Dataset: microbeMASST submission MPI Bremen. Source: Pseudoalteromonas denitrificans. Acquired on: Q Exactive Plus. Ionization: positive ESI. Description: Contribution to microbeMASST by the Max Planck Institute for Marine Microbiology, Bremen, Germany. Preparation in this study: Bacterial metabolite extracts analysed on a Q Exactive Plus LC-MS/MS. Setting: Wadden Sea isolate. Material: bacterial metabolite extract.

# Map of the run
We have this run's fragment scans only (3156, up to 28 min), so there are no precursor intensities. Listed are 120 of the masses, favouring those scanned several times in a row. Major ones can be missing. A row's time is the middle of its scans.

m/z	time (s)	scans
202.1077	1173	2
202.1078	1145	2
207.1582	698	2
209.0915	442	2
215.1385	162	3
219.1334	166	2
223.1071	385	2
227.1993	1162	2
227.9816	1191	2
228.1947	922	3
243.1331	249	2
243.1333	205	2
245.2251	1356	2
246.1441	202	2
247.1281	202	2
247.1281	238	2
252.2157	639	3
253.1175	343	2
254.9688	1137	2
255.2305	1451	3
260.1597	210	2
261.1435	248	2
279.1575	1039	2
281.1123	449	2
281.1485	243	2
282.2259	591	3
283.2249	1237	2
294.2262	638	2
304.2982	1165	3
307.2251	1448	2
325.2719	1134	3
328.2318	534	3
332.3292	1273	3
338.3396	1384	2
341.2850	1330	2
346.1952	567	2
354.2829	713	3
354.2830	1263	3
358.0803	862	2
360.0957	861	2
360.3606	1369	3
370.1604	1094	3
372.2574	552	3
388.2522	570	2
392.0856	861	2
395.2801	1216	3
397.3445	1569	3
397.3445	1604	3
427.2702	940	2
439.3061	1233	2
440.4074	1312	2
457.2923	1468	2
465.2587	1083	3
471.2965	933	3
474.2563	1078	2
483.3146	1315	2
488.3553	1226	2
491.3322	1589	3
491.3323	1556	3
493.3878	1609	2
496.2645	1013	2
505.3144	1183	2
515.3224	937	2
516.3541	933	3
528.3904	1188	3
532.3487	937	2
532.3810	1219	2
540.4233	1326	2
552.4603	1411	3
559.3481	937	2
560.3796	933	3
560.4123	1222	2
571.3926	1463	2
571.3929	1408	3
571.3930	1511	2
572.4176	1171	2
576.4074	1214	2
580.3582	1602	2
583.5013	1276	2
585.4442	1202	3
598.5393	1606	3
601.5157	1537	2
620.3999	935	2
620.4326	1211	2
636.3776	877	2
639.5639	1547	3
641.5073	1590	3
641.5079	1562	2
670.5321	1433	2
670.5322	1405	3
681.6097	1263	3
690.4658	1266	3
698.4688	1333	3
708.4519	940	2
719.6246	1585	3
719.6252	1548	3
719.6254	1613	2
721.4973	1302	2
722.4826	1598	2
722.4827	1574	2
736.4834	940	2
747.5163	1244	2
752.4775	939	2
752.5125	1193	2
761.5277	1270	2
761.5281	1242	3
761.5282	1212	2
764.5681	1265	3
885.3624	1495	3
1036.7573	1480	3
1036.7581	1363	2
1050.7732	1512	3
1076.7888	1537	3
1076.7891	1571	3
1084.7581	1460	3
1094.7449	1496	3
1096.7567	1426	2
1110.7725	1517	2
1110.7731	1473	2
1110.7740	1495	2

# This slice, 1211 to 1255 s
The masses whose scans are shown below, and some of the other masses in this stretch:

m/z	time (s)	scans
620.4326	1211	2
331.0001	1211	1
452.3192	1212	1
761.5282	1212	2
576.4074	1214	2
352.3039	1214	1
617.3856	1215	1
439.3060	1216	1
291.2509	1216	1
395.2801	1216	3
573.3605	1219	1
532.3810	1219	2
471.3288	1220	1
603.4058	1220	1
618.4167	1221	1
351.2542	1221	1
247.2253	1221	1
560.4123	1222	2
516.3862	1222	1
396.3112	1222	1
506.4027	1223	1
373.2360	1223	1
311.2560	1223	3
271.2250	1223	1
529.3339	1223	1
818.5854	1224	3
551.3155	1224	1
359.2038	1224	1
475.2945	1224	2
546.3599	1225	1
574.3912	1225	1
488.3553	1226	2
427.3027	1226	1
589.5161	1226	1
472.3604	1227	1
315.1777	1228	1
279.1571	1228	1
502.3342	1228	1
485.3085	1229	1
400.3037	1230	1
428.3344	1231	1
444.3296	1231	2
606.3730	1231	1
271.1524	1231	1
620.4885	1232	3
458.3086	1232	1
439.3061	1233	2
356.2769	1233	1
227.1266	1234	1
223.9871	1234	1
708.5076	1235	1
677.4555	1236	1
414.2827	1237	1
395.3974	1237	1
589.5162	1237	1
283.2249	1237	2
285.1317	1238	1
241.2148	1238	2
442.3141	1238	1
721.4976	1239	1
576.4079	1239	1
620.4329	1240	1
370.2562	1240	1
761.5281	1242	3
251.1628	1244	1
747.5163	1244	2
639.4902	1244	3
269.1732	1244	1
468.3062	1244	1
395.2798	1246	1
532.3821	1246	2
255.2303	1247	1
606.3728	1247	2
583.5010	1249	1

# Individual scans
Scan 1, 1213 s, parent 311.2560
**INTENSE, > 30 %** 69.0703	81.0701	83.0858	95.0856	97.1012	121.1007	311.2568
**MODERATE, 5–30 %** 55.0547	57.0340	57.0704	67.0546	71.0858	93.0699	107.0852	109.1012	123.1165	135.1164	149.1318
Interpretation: Composition C19H35O3+; not identified further. Possibly formed in the source.
Annotated peaks:
- 55.0547: C4H7+
- 57.0340: C3H5O+
- 57.0704: C4H9+
- 67.0546: C5H7+
- 69.0703: C5H9+
- 71.0858: C5H11+
- 81.0701: C6H9+
- 83.0858: C6H11+
- 93.0699: C7H9+
- 95.0856: C7H11+
- 97.1012: C7H13+
- 107.0852: C8H11+
- 109.1012: C8H13+
- 121.1007: C9H13+ loss of C10H22O3
- 123.1165: C9H15+ loss of C10H20O3
- 135.1164: C10H15+ loss of C9H20O3
- 149.1318: C11H17+ loss of C8H18O3
- 311.2568: C19H35O3+ precursor

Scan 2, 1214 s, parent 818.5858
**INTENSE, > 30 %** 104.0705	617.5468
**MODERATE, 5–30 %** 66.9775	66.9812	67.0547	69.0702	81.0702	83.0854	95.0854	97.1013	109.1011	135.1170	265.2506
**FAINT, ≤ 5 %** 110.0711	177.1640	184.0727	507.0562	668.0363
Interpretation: Small ions: 135.1170 C10H15+, 109.1011 C8H13+, 104.0705 C4H10NO2+, 97.1013 C7H13+, 95.0854 C7H11+, 83.0854 C6H11+, 81.0702 C6H9+, 69.0702 C5H9+, 67.0547 C5H7+.

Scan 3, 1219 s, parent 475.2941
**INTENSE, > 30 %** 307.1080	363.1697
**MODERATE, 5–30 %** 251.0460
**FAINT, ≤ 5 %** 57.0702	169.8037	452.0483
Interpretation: C28H44O4P+; most likely C28H43O4P as [M+H]+. No structure assigned.
Annotated peaks:
- 251.0460: C12H12O4P+
- 307.1080: C16H20O4P+ loss of C12H24
- 363.1697: C20H28O4P+ loss of C8H16

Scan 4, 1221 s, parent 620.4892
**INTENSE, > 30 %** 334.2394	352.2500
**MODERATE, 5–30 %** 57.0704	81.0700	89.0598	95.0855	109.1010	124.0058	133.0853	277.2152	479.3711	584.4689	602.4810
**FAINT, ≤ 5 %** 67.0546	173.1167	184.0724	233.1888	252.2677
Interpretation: Tentatively Sulfobacin A, CC(C)CCCCCCCCCCCC(O)CC(=O)NC(CS(=O)(=O)O)C(O)CCCCCCCCCCCC(C)C or a related isomer (C34H69NO6S, [M+H]+).
Annotated peaks:
- 57.0704: C4H9+
- 67.0546: C5H7+
- 81.0700: C6H9+
- 95.0855: C7H11+
- 109.1010: C8H13+
- 124.0058: C2H6NO3S+
- 173.1167: C9H17O3+
- 233.1888: C16H25O+
- 277.2152: C18H29O2+
- 334.2394: C17H36NO3S+
- 352.2500: C17H38NO4S+
- 584.4689: C34H66NO4S+ loss of 2 H2O
- 602.4810: C34H68NO5S+ loss of H2O

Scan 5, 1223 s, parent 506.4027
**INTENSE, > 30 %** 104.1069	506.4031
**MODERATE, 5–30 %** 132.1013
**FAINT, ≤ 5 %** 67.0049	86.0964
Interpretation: Small ions: 104.1069 C5H14NO+. Commonly read as 104.1069 (choline), though other structures fit. Tentative formulas, best first: C27H56NO7+, score 0.89.

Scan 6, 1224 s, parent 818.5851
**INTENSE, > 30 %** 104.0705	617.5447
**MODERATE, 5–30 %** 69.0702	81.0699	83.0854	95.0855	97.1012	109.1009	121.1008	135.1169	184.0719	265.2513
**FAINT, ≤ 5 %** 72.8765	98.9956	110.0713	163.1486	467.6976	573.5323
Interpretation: Small ions: 135.1169 C10H15+, 121.1008 C9H13+, 109.1009 C8H13+, 104.0705 C4H10NO2+, 97.1012 C7H13+, 95.0855 C7H11+, 83.0854 C6H11+, 81.0699 C6H9+, 69.0702 C5H9+.

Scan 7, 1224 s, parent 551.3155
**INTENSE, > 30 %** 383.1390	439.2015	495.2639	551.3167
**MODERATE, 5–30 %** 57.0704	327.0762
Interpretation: Composition C28H48NaO9+; not identified further. Another ion of the same compound would help confirm this. Some main peaks are unassigned, so the spectrum may be mixed.

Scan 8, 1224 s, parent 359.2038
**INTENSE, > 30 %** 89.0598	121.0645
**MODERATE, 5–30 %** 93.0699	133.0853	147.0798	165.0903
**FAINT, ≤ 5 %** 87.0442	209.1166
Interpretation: [M+H]+ of C18H30O7; best candidate, uncertain: OCCOCCOCCOCCOCCOCCOc1ccccc1.
Chance of each structure for C18H30O7 [M+H]+:
- 0.68 OCCOCCOCCOCCOCCOCCOc1ccccc1
- 0.32 other
Annotated peaks:
- 89.0598: C4H9O2+
- 93.0699: C7H9+
- 121.0645: C8H9O+
- 133.0853: C6H13O3+
- 147.0798: C10H11O+
- 165.0903: C10H13O2+ loss of C8H18O5

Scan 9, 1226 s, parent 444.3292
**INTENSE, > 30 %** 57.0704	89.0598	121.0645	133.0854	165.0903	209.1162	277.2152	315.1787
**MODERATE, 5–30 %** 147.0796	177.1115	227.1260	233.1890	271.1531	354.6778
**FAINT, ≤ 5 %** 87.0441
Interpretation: [M+NH4]+ of C24H42O6, probably CC(C)(C)CC(C)(C)c1ccc(OCCOCCOCCOCCOCCO)cc1.
Chance of each structure for C24H42O6 [M+NH4]+:
- 0.77 CC(C)(C)CC(C)(C)c1ccc(OCCOCCOCCOCCOCCO)cc1
- 0.23 other
Annotated peaks:
- 57.0704: C4H9+
- 87.0441: C4H7O2+
- 121.0645: C8H9O+
- 147.0796: C10H11O+
- 165.0903: C10H13O2+
- 209.1162: C12H17O3+
- 233.1890: C16H25O+
- 271.1531: C14H23O5+ loss of C10H23NO
- 315.1787: C16H27O6+ loss of C8H19N

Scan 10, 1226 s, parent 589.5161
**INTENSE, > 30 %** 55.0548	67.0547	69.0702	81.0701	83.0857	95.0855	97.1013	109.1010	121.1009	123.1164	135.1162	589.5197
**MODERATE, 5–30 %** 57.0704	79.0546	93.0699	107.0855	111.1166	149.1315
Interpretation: C38H69O4+; most likely C38H70O5 as [M+H-H2O]+. No structure assigned.
Annotated peaks:
- 55.0548: C4H7+
- 57.0704: C4H9+
- 67.0547: C5H7+
- 69.0702: C5H9+
- 79.0546: C6H7+
- 81.0701: C6H9+
- 83.0857: C6H11+
- 93.0699: C7H9+
- 95.0855: C7H11+
- 97.1013: C7H13+
- 107.0855: C8H11+
- 109.1010: C8H13+
- 111.1166: C8H15+
- 121.1009: C9H13+
- 123.1164: C9H15+
- 135.1162: C10H15+
- 149.1315: C11H17+
- 589.5197: C38H69O4+ precursor

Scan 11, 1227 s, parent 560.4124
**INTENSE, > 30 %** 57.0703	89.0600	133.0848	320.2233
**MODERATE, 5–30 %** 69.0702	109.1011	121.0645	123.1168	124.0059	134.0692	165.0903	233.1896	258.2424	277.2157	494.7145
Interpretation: C30H58NO8+; most likely C30H54O8 as [M+NH4]+. No structure assigned. This scan alone may not settle the call.
Chance of each structure for C30H54O8 [M+NH4]+:
- 0.49 CCOCCOCCOCCOCCOCCOCCOCCOc1ccc(C(C)(C)CC(C)(C)C)cc1
- 0.51 other
Annotated peaks:
- 57.0703: C4H9+
- 69.0702: C5H9+
- 109.1011: C8H13+
- 121.0645: C8H9O+
- 123.1168: C9H15+
- 165.0903: C10H13O2+
- 233.1896: C16H25O+
- 258.2424: C15H32NO2+
- 277.2157: C18H29O2+

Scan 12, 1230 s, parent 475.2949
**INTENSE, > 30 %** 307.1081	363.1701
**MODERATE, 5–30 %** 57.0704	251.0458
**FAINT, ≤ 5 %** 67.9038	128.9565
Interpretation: C28H44O4P+; most likely C28H43O4P as [M+H]+. No structure assigned.
Annotated peaks:
- 57.0704: C4H9+
- 251.0458: C12H12O4P+
- 307.1081: C16H20O4P+ loss of C12H24
- 363.1701: C20H28O4P+ loss of C8H16

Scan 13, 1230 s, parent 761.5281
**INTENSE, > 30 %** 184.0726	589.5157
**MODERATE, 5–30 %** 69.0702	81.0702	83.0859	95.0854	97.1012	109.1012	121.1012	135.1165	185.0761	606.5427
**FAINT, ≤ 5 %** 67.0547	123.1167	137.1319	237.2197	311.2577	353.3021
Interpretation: Small ions: 135.1165 C10H15+, 121.1012 C9H13+, 109.1012 C8H13+, 97.1012 C7H13+, 95.0854 C7H11+, 83.0859 C6H11+, 81.0702 C6H9+, 69.0702 C5H9+.

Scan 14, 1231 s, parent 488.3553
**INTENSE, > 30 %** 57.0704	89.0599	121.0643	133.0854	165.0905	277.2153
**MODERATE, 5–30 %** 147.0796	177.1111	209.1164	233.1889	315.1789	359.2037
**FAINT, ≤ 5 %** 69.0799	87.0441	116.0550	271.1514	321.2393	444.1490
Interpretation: [M+NH4]+ of C26H46O7, probably CC(C)(C)CC(C)(C)c1ccc(OCCOCCOCCOCCOCCOCCO)cc1. Class: Benzene and substituted derivatives.
Chance of each structure for C26H46O7 [M+NH4]+:
- 0.77 CC(C)(C)CC(C)(C)c1ccc(OCCOCCOCCOCCOCCOCCO)cc1
- 0.23 other
Annotated peaks:
- 57.0704: C4H9+
- 87.0441: C4H7O2+
- 121.0643: C8H9O+
- 147.0796: C10H11O+
- 165.0905: C10H13O2+
- 209.1164: C12H17O3+
- 233.1889: C16H25O+
- 315.1789: C16H27O6+ loss of C10H23NO

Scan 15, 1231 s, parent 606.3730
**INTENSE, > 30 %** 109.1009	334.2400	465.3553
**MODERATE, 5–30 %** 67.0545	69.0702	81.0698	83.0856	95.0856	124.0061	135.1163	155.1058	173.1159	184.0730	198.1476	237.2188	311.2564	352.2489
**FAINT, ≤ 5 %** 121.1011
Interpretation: Tentative composition C30H57NO9P+.
Annotated peaks:
- 67.0545: C5H7+
- 69.0702: C5H9+
- 81.0698: C6H9+
- 83.0856: C6H11+
- 95.0856: C7H11+
- 109.1009: C8H13+
- 121.1011: C9H13+
- 135.1163: C10H15+
- 155.1058: C9H15O2+
- 184.0730: C5H15NO4P+
- 198.1476: C11H20NO2+
- 311.2564: C19H35O3+
- 352.2489: C20H34NO4+
- 465.3553: C28H49O5+ loss of C2H8NO4P

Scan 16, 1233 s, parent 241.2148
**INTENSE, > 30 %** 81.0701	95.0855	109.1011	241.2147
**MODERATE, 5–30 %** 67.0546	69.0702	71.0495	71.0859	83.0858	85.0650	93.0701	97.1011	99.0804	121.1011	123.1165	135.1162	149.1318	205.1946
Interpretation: C15H29O2+; most likely C15H28O2 as [M+H]+. No structure assigned.
Annotated peaks:
- 67.0546: C5H7+ loss of C10H22O2
- 69.0702: C5H9+ loss of C10H20O2
- 71.0495: C4H7O+ loss of C11H22O
- 71.0859: C5H11+ loss of C10H18O2
- 81.0701: C6H9+ loss of C9H20O2
- 83.0858: C6H11+ loss of C9H18O2
- 85.0650: C5H9O+ loss of C10H20O
- 93.0701: C7H9+
- 95.0855: C7H11+ loss of C8H18O2
- 97.1011: C7H13+ loss of C8H16O2
- 99.0804: C6H11O+ loss of C9H18O
- 109.1011: C8H13+ loss of C7H16O2
- 121.1011: C9H13+
- 123.1165: C9H15+ loss of C6H14O2
- 205.1946: C15H25+ loss of 2 H2O
- 241.2147: C15H29O2+ precursor

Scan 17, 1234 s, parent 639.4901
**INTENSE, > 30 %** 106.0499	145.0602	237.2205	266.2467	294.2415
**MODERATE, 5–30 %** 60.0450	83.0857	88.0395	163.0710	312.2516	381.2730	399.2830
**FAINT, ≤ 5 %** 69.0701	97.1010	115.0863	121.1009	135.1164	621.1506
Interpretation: C36H67N2O7+; most likely C36H66N2O7 as [M+H]+. No structure assigned.
Annotated peaks:
- 60.0450: C2H6NO+
- 83.0857: C6H11+
- 88.0395: C3H6NO2+
- 106.0499: C3H8NO3+
- 145.0602: C5H9N2O3+
- 163.0710: C5H11N2O4+
- 237.2205: C16H29O+
- 266.2467: C17H32NO+
- 294.2415: C18H32NO2+
- 312.2516: C18H34NO3+
- 381.2730: C21H37N2O4+
- 399.2830: C21H39N2O5+

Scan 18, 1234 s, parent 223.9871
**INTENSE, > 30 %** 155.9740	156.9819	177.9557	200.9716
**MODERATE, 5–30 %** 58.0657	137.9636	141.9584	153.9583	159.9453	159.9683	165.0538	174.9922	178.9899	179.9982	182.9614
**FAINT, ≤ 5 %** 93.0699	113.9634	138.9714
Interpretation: Reads as inorganic or metal-containing ion.

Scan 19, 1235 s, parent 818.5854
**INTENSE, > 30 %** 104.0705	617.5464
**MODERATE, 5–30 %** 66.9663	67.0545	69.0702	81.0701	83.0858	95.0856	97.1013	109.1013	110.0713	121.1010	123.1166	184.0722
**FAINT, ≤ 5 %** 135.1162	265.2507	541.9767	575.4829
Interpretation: Small ions: 123.1166 C9H15+, 121.1010 C9H13+, 109.1013 C8H13+, 104.0705 C4H10NO2+, 97.1013 C7H13+, 95.0856 C7H11+, 83.0858 C6H11+, 81.0701 C6H9+, 69.0702 C5H9+, 67.0545 C5H7+.

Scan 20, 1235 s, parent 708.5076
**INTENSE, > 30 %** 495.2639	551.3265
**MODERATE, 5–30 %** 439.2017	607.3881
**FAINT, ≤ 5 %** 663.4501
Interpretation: Tentative formulas, best first: C44H71NO4P+, score 0.09.

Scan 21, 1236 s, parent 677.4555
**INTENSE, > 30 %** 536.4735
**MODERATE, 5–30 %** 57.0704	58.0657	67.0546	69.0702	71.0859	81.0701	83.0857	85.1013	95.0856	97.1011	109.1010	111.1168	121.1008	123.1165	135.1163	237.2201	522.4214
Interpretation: Small ions: 135.1163 C10H15+, 123.1165 C9H15+, 121.1008 C9H13+, 111.1168 C8H15+, 109.1010 C8H13+, 97.1011 C7H13+, 95.0856 C7H11+, 85.1013 C6H13+, 83.0857 C6H11+, 81.0701 C6H9+, 71.0859 C5H11+, 69.0702 C5H9+, 67.0546 C5H7+, 58.0657 C3H8N+, 57.0704 C4H9+.

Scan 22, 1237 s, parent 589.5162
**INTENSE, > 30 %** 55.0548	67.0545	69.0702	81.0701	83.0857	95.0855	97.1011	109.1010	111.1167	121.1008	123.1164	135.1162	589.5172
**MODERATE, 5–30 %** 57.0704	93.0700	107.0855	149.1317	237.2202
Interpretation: C38H69O4+; most likely C38H70O5 as [M+H-H2O]+. No structure assigned. Class: Glycerolipids.
Annotated peaks:
- 55.0548: C4H7+
- 57.0704: C4H9+
- 67.0545: C5H7+
- 69.0702: C5H9+
- 81.0701: C6H9+
- 83.0857: C6H11+
- 93.0700: C7H9+
- 95.0855: C7H11+
- 97.1011: C7H13+
- 107.0855: C8H11+
- 109.1010: C8H13+
- 111.1167: C8H15+
- 121.1008: C9H13+
- 123.1164: C9H15+
- 135.1162: C10H15+
- 149.1317: C11H17+
- 237.2202: C16H29O+
- 589.5172: C38H69O4+ precursor

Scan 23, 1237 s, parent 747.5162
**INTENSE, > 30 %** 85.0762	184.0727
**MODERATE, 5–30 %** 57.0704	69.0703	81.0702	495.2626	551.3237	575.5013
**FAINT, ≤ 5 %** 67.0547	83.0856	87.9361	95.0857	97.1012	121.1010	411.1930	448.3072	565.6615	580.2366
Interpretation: Small ions: 85.0762 C4H9N2+, 81.0702 C6H9+, 69.0703 C5H9+, 57.0704 C4H9+. Tentative formulas, best first: C39H77N2O7P2+, score 0.10.

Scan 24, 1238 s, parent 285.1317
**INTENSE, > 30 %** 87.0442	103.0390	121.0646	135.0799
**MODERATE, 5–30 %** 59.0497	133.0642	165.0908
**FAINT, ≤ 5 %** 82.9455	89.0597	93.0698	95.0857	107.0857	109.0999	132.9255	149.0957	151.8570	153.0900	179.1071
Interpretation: C14H21O6+; most likely C14H20O6 as [M+H]+. No structure assigned.
Annotated peaks:
- 59.0497: C3H7O+
- 87.0442: C4H7O2+ loss of C10H14O4
- 93.0698: C7H9+ loss of C7H12O6
- 103.0390: C4H7O3+ loss of C10H14O3
- 121.0646: C8H9O+ loss of C6H12O5
- 133.0642: C9H9O+ loss of C5H12O5
- 135.0799: C9H11O+ loss of C5H10O5
- 165.0908: C10H13O2+ loss of C4H8O4
- 179.1071: C11H15O2+ loss of C3H6O4

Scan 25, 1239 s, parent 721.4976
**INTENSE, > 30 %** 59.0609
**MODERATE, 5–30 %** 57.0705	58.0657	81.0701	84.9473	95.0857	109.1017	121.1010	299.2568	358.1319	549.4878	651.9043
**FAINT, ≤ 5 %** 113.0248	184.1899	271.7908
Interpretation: Tentative composition C38H74O10P+. Some main peaks are unassigned, so the spectrum may be mixed.

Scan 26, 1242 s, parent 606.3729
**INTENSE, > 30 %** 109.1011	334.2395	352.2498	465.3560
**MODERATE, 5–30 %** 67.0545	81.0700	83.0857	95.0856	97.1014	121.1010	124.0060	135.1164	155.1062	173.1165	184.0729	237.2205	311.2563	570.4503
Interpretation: Tentative composition C30H57NO9P+.
Annotated peaks:
- 67.0545: C5H7+
- 81.0700: C6H9+
- 83.0857: C6H11+
- 95.0856: C7H11+
- 97.1014: C7H13+
- 109.1011: C8H13+
- 121.1010: C9H13+
- 135.1164: C10H15+
- 155.1062: C9H15O2+
- 173.1165: C9H17O3+
- 184.0729: C5H15NO4P+
- 237.2205: C16H29O+
- 311.2563: C19H35O3+
- 465.3560: C28H49O5+ loss of C2H8NO4P

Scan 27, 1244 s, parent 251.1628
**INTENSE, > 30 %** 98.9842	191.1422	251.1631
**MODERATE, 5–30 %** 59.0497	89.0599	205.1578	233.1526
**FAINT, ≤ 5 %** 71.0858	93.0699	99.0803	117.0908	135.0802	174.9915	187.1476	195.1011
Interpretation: Tentative composition C15H23O3+.

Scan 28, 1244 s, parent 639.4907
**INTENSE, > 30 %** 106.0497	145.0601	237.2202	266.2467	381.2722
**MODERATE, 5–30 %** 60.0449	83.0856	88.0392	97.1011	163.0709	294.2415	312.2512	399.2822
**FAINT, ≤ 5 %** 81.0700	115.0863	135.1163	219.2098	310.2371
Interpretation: C36H67N2O7+; most likely C36H66N2O7 as [M+H]+. No structure assigned.
Annotated peaks:
- 60.0449: C2H6NO+
- 83.0856: C6H11+
- 88.0392: C3H6NO2+
- 97.1011: C7H13+
- 106.0497: C3H8NO3+
- 145.0601: C5H9N2O3+
- 163.0709: C5H11N2O4+
- 219.2098: C16H27+
- 237.2202: C16H29O+
- 266.2467: C17H32NO+
- 294.2415: C18H32NO2+

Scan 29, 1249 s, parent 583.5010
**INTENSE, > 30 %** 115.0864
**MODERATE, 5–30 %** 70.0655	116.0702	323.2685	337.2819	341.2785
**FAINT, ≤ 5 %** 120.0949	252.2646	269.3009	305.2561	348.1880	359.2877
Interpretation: Tentatively CCCCCCCCCCCCCCC(=O)OC(CCCCCC)CCCCCCC(=O)NC(CCCN)C(=O)O or a related isomer (C34H66N2O5, [M+H]+). Class: Carboxylic acids and derivatives.
Chance of each structure for C34H66N2O5 [M+H]+:
- 0.15 CCCCCCCCCCCCCCC(=O)OC(CCCCCC)CCCCCCC(=O)NC(CCCN)C(=O)O
- 0.05 CCCCCCCCCCCC(CC(=O)NC(CCCN)C(=O)O)OC(=O)CCCCCCCCCCCC(C)C (in silico)
- 0.80 other
Annotated peaks:
- 70.0655: C4H8N+
- 115.0864: C5H11N2O+
- 116.0702: C5H10NO2+
- 323.2685: C19H35N2O2+
- 341.2785: C19H37N2O3+

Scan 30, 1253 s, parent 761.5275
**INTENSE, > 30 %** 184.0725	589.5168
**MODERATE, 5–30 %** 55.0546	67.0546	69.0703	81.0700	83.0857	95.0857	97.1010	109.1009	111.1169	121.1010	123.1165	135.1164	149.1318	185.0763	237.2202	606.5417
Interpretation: Small ions: 149.1318 C11H17+, 135.1164 C10H15+, 123.1165 C9H15+, 121.1010 C9H13+, 111.1169 C8H15+, 109.1009 C8H13+, 97.1010 C7H13+, 95.0857 C7H11+, 83.0857 C6H11+, 81.0700 C6H9+, 69.0703 C5H9+, 67.0546 C5H7+, 55.0546 C4H7+.

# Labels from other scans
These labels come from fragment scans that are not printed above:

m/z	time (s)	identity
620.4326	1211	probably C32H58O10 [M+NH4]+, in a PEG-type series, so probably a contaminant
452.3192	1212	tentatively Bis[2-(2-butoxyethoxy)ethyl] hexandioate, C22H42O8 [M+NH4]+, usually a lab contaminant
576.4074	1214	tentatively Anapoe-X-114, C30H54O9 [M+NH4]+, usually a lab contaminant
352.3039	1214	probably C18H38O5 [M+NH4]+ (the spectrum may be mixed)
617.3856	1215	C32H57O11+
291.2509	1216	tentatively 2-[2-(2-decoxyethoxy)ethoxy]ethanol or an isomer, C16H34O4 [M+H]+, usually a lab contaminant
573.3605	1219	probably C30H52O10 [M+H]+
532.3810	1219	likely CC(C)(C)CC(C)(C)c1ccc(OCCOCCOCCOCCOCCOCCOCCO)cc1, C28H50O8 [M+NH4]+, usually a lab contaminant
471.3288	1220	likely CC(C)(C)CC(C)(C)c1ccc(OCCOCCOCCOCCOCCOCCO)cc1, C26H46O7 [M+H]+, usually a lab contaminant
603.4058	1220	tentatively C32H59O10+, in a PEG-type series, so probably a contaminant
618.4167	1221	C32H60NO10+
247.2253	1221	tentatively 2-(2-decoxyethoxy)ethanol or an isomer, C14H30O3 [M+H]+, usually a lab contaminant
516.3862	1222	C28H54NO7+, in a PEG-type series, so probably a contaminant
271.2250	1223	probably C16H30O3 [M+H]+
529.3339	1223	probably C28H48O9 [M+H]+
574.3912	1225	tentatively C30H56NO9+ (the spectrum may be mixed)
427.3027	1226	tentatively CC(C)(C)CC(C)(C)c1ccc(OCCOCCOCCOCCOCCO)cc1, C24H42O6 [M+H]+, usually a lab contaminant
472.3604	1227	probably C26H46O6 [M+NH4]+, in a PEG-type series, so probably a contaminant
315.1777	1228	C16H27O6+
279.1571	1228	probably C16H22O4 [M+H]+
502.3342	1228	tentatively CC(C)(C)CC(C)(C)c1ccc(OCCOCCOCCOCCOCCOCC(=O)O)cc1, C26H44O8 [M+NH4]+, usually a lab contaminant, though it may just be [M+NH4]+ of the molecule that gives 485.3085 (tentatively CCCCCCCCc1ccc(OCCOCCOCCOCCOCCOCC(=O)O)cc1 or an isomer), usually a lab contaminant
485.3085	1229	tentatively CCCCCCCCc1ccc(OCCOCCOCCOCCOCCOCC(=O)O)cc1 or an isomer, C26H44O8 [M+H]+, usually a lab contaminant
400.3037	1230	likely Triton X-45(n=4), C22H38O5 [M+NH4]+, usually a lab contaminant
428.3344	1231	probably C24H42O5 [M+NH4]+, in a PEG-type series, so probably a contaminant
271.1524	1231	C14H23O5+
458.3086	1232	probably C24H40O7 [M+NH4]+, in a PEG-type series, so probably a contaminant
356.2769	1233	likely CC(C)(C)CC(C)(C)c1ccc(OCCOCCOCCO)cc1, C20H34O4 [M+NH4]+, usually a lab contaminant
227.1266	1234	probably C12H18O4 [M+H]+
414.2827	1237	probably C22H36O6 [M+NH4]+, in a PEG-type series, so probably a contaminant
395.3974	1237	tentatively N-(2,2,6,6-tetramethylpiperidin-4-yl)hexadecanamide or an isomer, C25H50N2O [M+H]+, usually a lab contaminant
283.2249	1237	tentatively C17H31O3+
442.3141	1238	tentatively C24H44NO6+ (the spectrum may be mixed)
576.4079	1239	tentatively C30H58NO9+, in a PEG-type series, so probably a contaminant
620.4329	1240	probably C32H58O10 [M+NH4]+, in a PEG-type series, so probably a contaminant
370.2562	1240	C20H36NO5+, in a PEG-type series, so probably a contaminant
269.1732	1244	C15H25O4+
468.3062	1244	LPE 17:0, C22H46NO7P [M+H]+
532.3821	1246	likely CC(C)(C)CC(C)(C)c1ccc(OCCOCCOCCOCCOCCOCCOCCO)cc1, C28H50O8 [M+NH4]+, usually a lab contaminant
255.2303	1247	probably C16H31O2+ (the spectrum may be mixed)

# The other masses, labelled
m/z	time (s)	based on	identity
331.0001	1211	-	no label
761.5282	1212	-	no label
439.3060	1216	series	likely an ethoxylated polymer, in a series 44.026 Da apart in neutral mass
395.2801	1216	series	likely an ethoxylated polymer, in a series 44.026 Da apart in neutral mass
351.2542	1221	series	likely an ethoxylated polymer, in a series 44.026 Da apart in neutral mass
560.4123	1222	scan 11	probably C30H54O8 [M+NH4]+, in a PEG-type series, so probably a contaminant
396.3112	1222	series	likely an ethoxylated polymer, in a series 44.026 Da apart in neutral mass
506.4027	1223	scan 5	no label
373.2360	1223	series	likely an ethoxylated polymer, in a series 44.026 Da apart in neutral mass
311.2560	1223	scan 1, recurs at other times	C19H35O3+ (perhaps background, or a peak's tail)
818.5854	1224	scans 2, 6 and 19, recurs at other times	no label (perhaps background, or a peak's tail)
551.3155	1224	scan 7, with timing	probably [M+Na]+ of the molecule that gives 529.3339 (C28H48O9)
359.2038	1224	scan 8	tentatively OCCOCCOCCOCCOCCOCCOc1ccccc1, C18H30O7 [M+H]+, usually a lab contaminant
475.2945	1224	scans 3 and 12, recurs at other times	probably C28H43O4P [M+H]+ (perhaps background, or a peak's tail)
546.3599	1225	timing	probably [M+NH4]+ of the molecule that gives 529.3339 (C28H48O9)
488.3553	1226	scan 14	likely CC(C)(C)CC(C)(C)c1ccc(OCCOCCOCCOCCOCCOCCO)cc1, C26H46O7 [M+NH4]+, usually a lab contaminant
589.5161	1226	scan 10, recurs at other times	probably C38H70O5 [M+H-H2O]+ (perhaps background, or a peak's tail)
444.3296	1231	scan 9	likely CC(C)(C)CC(C)(C)c1ccc(OCCOCCOCCOCCOCCO)cc1, C24H42O6 [M+NH4]+, usually a lab contaminant
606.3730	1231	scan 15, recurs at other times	tentatively C30H57NO9P+ (perhaps background, or a peak's tail)
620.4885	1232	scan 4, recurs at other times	tentatively Sulfobacin A or an isomer, C34H69NO6S [M+H]+ (perhaps background, or a peak's tail)
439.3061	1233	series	likely an ethoxylated polymer, in a series 44.026 Da apart in neutral mass
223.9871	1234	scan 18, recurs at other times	probably an inorganic or metal-containing ion (perhaps background, or a peak's tail)
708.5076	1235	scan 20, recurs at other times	no label (perhaps background, or a peak's tail)
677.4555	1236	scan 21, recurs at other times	no label (perhaps background, or a peak's tail)
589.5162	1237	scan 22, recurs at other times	probably C38H70O5 [M+H-H2O]+ (perhaps background, or a peak's tail)
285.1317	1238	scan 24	probably C14H20O6 [M+H]+
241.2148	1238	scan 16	probably C15H28O2 [M+H]+
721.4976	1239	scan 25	tentatively C38H74O10P+ (the spectrum may be mixed)
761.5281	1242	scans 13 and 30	no label
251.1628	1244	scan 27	tentatively C15H23O3+
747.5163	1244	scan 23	no label
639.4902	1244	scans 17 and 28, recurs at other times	probably C36H66N2O7 [M+H]+ (perhaps background, or a peak's tail)
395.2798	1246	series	likely an ethoxylated polymer, in a series 44.026 Da apart in neutral mass
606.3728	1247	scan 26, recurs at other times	tentatively C30H57NO9P+ (perhaps background, or a peak's tail)
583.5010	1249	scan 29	tentatively CCCCCCCCCCCCCCC(=O)OC(CCCCCC)CCCCCCC(=O)NC(CCCN)C(=O)O or an isomer, C34H66N2O5 [M+H]+

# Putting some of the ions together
- At 1223 s, 3 masses probably come from one molecule, C28H48O9: 529.3339 [M+H]+, 551.3155 [M+Na]+ and 546.3599 [M+NH4]+.